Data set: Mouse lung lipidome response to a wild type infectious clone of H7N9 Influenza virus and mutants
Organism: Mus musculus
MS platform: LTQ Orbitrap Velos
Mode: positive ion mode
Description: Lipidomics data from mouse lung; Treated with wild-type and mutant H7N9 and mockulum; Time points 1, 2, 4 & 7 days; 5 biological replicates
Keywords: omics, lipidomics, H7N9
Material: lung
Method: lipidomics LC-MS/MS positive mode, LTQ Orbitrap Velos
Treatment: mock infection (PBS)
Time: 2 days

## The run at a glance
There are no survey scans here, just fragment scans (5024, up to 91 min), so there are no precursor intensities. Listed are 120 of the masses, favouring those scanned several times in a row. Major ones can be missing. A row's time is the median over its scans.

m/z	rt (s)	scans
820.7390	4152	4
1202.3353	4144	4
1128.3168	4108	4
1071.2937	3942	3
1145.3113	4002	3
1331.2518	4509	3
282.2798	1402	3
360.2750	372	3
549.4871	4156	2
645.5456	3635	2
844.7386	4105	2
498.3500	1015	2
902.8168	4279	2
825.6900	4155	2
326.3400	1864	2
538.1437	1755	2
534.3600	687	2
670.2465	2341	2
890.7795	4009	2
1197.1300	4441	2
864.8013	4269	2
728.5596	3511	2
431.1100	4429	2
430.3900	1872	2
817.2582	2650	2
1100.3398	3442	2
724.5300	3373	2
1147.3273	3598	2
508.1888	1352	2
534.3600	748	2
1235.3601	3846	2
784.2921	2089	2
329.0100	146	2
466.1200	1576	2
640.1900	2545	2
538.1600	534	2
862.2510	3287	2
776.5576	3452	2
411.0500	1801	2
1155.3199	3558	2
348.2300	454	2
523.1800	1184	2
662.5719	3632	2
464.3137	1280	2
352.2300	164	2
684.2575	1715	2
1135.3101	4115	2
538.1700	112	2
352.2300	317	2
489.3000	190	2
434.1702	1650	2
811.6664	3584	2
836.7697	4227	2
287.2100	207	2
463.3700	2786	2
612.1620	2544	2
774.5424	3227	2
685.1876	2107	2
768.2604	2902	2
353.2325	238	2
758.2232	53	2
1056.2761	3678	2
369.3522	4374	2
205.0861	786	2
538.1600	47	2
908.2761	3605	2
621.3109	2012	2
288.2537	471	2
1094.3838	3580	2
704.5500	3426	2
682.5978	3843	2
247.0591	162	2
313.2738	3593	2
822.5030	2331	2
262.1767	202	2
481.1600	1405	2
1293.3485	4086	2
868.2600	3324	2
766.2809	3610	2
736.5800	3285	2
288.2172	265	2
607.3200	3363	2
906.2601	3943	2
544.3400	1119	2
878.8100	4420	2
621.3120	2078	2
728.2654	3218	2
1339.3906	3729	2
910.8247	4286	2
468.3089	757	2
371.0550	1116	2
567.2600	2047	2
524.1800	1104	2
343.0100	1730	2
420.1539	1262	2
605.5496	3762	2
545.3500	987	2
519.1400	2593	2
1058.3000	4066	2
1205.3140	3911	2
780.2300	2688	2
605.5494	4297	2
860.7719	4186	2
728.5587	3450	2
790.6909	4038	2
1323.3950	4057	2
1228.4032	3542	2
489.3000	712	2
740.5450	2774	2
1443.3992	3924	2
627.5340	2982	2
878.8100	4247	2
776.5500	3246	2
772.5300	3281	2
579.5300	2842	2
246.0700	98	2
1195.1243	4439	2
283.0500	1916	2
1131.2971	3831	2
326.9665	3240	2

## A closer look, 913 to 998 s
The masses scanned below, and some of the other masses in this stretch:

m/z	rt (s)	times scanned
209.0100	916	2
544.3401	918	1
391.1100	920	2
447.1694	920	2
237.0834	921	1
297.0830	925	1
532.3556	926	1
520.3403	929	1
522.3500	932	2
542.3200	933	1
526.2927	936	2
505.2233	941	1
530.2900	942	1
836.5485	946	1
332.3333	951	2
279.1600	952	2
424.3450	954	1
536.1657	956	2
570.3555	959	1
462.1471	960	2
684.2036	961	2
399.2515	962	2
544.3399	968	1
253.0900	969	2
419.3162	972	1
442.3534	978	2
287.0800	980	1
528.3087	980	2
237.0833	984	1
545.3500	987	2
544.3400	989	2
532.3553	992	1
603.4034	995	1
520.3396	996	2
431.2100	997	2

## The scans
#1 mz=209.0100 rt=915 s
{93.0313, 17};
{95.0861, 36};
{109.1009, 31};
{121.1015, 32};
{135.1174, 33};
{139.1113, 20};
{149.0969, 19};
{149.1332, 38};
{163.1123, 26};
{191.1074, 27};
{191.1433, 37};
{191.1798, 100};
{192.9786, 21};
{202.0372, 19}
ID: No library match. No confident formula.

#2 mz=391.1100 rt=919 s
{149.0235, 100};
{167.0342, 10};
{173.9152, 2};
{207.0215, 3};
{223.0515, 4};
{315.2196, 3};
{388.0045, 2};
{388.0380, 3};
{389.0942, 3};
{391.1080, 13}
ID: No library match. Tentative formulas, best first: C21H21ClFO4+, score 0.09.

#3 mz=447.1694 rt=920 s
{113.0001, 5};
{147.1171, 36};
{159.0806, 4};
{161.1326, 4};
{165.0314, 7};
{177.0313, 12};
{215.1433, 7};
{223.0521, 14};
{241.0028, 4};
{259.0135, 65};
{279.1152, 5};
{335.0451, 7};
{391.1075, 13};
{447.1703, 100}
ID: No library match. Tentative formulas, best first: C20H33O7P2+, score 0.26. Mass differences fit C4H8 to 391.1075. Small ions: 161.1326 C12H17+, 147.1171 C11H15+.

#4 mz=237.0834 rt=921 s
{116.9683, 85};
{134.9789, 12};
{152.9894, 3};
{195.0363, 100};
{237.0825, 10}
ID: Likely inorganic or metal-containing ion.

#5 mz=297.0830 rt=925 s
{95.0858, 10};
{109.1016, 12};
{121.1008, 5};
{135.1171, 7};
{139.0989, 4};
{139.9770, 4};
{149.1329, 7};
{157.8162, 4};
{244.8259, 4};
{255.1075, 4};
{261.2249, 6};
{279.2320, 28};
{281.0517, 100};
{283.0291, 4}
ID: Likely siloxane background ion.

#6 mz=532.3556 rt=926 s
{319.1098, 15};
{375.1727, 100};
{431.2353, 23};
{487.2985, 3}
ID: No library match. Tentative formulas, best first: C31H51NO4P+, score 0.24.

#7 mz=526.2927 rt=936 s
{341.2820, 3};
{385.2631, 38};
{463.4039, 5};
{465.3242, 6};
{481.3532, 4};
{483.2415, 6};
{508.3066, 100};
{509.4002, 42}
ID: Best ion formula, uncertain: C27H45NO7P+. Some main peaks are unassigned, so the spectrum may be mixed.

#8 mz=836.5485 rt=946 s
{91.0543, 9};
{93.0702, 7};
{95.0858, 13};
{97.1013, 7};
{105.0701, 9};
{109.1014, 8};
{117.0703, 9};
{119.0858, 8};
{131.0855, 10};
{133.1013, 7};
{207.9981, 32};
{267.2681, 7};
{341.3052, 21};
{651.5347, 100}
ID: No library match. No confident formula. Small ions: 133.1013 C10H13+, 131.0855 C10H11+, 119.0858 C9H11+, 117.0703 C9H9+, 109.1014 C8H13+, 105.0701 C8H9+, 97.1013 C7H13+, 95.0858 C7H11+, 93.0702 C7H9+, 91.0543 C7H7+.

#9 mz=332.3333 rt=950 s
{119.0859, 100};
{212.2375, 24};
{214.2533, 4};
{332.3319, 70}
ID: [M]+ of C23H42N; a weak lead is dodecyl-[(4-ethylphenyl)methyl]-dimethylazanium, CCCCCCCCCCCC[N+](C)(C)Cc1ccc(CC)cc1 or something close to it. Class: Benzene and substituted derivatives.
Fragment ions: 332.3319 C23H42N+ precursor; 214.2533 C14H32N+ (C9H10 lost); 212.2375 C14H30N+ (C9H12 lost); 119.0859 C9H11+
Candidates for C23H42N [M]+, with the chance of each: dodecyl-[(4-ethylphenyl)methyl]-dimethylazanium, CCCCCCCCCCCC[N+](C)(C)Cc1ccc(CC)cc1 0.42; something else 0.58

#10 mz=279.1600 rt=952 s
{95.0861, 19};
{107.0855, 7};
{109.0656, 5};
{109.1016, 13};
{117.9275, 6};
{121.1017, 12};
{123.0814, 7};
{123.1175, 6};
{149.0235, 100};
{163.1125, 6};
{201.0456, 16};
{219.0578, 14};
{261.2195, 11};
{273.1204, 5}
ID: Likely formula C16H22O4 ([M+H]+, ion C16H23O4+). Class: Benzene and substituted derivatives.
Fragment ions: 163.1125 C11H15O+ (C5H8O3 lost); 149.0235 C8H5O3+ (C8H18O lost); 123.1175 C9H15+ (C7H8O4 lost); 123.0814 C8H11O+ (C8H12O3 lost); 121.1017 C9H13+ (C7H10O4 lost); 109.1016 C8H13+ (C8H10O4 lost); 109.0656 C7H9O+ (C9H14O3 lost); 107.0855 C8H11+ (C8H12O4 lost); 95.0861 C7H11+ (C9H12O4 lost)

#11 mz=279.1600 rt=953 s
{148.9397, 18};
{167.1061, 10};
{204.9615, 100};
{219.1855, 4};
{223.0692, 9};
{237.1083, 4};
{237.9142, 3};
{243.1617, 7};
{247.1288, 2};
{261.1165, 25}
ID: Best ion formula, uncertain: C16H23O4+. This scan alone may not settle the call. Some main peaks are unassigned, so the spectrum may be mixed.

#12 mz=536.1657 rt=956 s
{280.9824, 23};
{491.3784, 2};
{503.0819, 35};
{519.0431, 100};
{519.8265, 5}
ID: Likely siloxane background ion. This scan alone may not settle the call.

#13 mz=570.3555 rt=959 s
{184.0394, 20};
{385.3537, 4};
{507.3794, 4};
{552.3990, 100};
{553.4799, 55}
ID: Composition C30H53NO7P+; not identified further. This scan alone may not settle the call. Some main peaks are unassigned, so the spectrum may be mixed.

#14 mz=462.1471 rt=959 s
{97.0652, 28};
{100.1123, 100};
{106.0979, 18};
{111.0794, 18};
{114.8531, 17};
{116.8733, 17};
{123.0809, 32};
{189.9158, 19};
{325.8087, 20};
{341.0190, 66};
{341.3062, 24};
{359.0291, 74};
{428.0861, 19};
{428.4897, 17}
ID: Likely siloxane background ion.

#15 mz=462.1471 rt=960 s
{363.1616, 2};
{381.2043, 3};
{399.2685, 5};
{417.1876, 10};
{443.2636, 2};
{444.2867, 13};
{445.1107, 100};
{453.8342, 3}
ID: Likely siloxane background ion. This scan alone may not settle the call.

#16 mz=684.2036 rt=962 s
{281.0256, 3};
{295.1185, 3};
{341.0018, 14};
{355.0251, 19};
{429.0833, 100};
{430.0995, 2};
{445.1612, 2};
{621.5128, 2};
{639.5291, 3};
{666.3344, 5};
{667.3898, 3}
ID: Likely siloxane background ion. This scan alone may not settle the call.

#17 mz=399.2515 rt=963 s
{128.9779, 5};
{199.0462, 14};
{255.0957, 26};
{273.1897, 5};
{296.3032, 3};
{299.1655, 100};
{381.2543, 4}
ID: Composition C18H40O7P+; not identified further. This scan alone may not settle the call. Some main peaks are unassigned, so the spectrum may be mixed.

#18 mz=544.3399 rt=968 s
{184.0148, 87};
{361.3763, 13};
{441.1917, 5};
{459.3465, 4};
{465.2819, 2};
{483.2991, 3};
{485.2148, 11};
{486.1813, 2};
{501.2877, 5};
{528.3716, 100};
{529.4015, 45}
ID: Composition C28H51NO7P+; not identified further. This scan alone may not settle the call. Some main peaks are unassigned, so the spectrum may be mixed.

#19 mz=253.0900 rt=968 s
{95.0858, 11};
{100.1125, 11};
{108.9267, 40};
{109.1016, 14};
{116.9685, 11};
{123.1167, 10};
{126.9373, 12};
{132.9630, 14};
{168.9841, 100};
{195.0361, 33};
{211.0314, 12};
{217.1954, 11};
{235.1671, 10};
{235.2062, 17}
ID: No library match. No confident formula. Small ions: 123.1167 C9H15+, 109.1016 C8H13+, 95.0858 C7H11+.

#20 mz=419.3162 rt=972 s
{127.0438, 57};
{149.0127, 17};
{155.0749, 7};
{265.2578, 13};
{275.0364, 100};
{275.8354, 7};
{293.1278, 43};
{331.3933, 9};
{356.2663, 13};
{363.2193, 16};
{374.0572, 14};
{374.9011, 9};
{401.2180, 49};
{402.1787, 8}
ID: Best ion formula, uncertain: C26H43O4+. This scan alone may not settle the call. Some main peaks are unassigned, so the spectrum may be mixed.

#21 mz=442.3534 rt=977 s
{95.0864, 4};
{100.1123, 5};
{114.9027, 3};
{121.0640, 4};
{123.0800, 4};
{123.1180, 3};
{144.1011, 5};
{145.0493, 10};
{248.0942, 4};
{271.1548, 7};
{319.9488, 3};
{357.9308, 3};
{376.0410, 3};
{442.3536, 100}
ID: Best ion formula, uncertain: C25H48NO5+. This scan alone may not settle the call.
Fragment ions: 442.3536 C25H48NO5+ precursor; 271.1548 C14H23O5+ (C11H25N lost); 145.0493 C6H9O4+; 123.1180 C9H15+; 123.0800 C8H11O+; 121.0640 C8H9O+; 100.1123 C6H14N+; 95.0864 C7H11+

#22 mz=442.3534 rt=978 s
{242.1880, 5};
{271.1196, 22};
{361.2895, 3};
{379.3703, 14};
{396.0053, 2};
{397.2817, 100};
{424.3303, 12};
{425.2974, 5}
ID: Best ion formula, uncertain: C25H48NO5+. This scan alone may not settle the call.

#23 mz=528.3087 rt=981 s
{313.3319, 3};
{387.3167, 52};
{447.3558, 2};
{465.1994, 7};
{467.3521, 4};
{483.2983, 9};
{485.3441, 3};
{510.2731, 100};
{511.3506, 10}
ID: Composition C27H47NO7P+; not identified further. Class: Glycerophospholipids. This scan alone may not settle the call.
Fragment ions: 510.2731 C27H43O7P+•

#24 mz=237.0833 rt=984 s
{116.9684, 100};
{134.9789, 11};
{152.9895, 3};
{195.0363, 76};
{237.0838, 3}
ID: Likely inorganic or metal-containing ion.

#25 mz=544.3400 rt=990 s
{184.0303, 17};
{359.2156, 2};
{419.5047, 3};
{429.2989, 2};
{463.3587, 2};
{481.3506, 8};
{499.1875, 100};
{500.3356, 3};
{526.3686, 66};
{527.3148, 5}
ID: Composition C28H51NO7P+; not identified further. This scan alone may not settle the call. Some main peaks are unassigned, so the spectrum may be mixed.

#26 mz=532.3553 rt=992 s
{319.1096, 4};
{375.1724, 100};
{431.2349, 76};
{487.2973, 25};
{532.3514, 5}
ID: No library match. Tentative formulas, best first: C31H51NO4P+, score 0.36. Mass differences fit C2H7N to 487.2973.

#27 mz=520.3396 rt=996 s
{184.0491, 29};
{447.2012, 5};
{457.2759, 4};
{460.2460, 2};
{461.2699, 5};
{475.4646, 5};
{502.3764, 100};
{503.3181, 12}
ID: Composition C26H51NO7P+; not identified further. This scan alone may not settle the call. Some main peaks are unassigned, so the spectrum may be mixed.

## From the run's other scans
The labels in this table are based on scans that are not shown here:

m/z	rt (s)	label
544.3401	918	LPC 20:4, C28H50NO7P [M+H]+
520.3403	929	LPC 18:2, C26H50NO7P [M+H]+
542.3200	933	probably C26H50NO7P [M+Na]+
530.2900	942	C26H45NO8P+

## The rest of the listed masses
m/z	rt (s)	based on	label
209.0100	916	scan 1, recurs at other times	not assigned (perhaps background, or a peak's tail)
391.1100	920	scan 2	not assigned
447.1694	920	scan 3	not assigned
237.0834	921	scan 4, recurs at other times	probably an inorganic or metal-containing ion (perhaps background, or a peak's tail)
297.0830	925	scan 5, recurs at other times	probably a siloxane background ion (perhaps background, or a peak's tail)
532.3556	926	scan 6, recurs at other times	not assigned (perhaps background, or a peak's tail)
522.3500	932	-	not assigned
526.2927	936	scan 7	tentatively C27H45NO7P+ (the spectrum may be mixed)
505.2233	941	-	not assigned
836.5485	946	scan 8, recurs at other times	not assigned (perhaps background, or a peak's tail)
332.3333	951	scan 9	tentatively dodecyl-[(4-ethylphenyl)methyl]-dimethylazanium or an isomer, C23H42N [M]+, usually a lab contaminant
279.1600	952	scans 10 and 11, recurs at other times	probably C16H22O4 [M+H]+ (perhaps background, or a peak's tail)
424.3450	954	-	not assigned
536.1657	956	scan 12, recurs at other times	probably a siloxane background ion (perhaps background, or a peak's tail)
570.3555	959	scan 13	probably C30H53NO7P+ (the spectrum may be mixed)
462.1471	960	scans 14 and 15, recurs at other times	probably a siloxane background ion (perhaps background, or a peak's tail)
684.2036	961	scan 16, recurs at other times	probably a siloxane background ion (perhaps background, or a peak's tail)
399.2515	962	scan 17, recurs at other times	probably C18H40O7P+ (the spectrum may be mixed) (perhaps background, or a peak's tail)
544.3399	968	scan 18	probably C28H51NO7P+ (the spectrum may be mixed)
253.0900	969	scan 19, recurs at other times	not assigned (perhaps background, or a peak's tail)
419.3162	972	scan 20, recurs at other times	tentatively C26H43O4+ (the spectrum may be mixed) (perhaps background, or a peak's tail)
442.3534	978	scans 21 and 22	tentatively C25H48NO5+
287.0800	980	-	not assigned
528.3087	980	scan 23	probably C27H47NO7P+
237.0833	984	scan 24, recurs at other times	probably an inorganic or metal-containing ion (perhaps background, or a peak's tail)
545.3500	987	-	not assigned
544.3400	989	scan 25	probably C28H51NO7P+ (the spectrum may be mixed)
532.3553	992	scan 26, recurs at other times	not assigned (perhaps background, or a peak's tail)
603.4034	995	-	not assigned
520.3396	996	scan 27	probably C26H51NO7P+ (the spectrum may be mixed)
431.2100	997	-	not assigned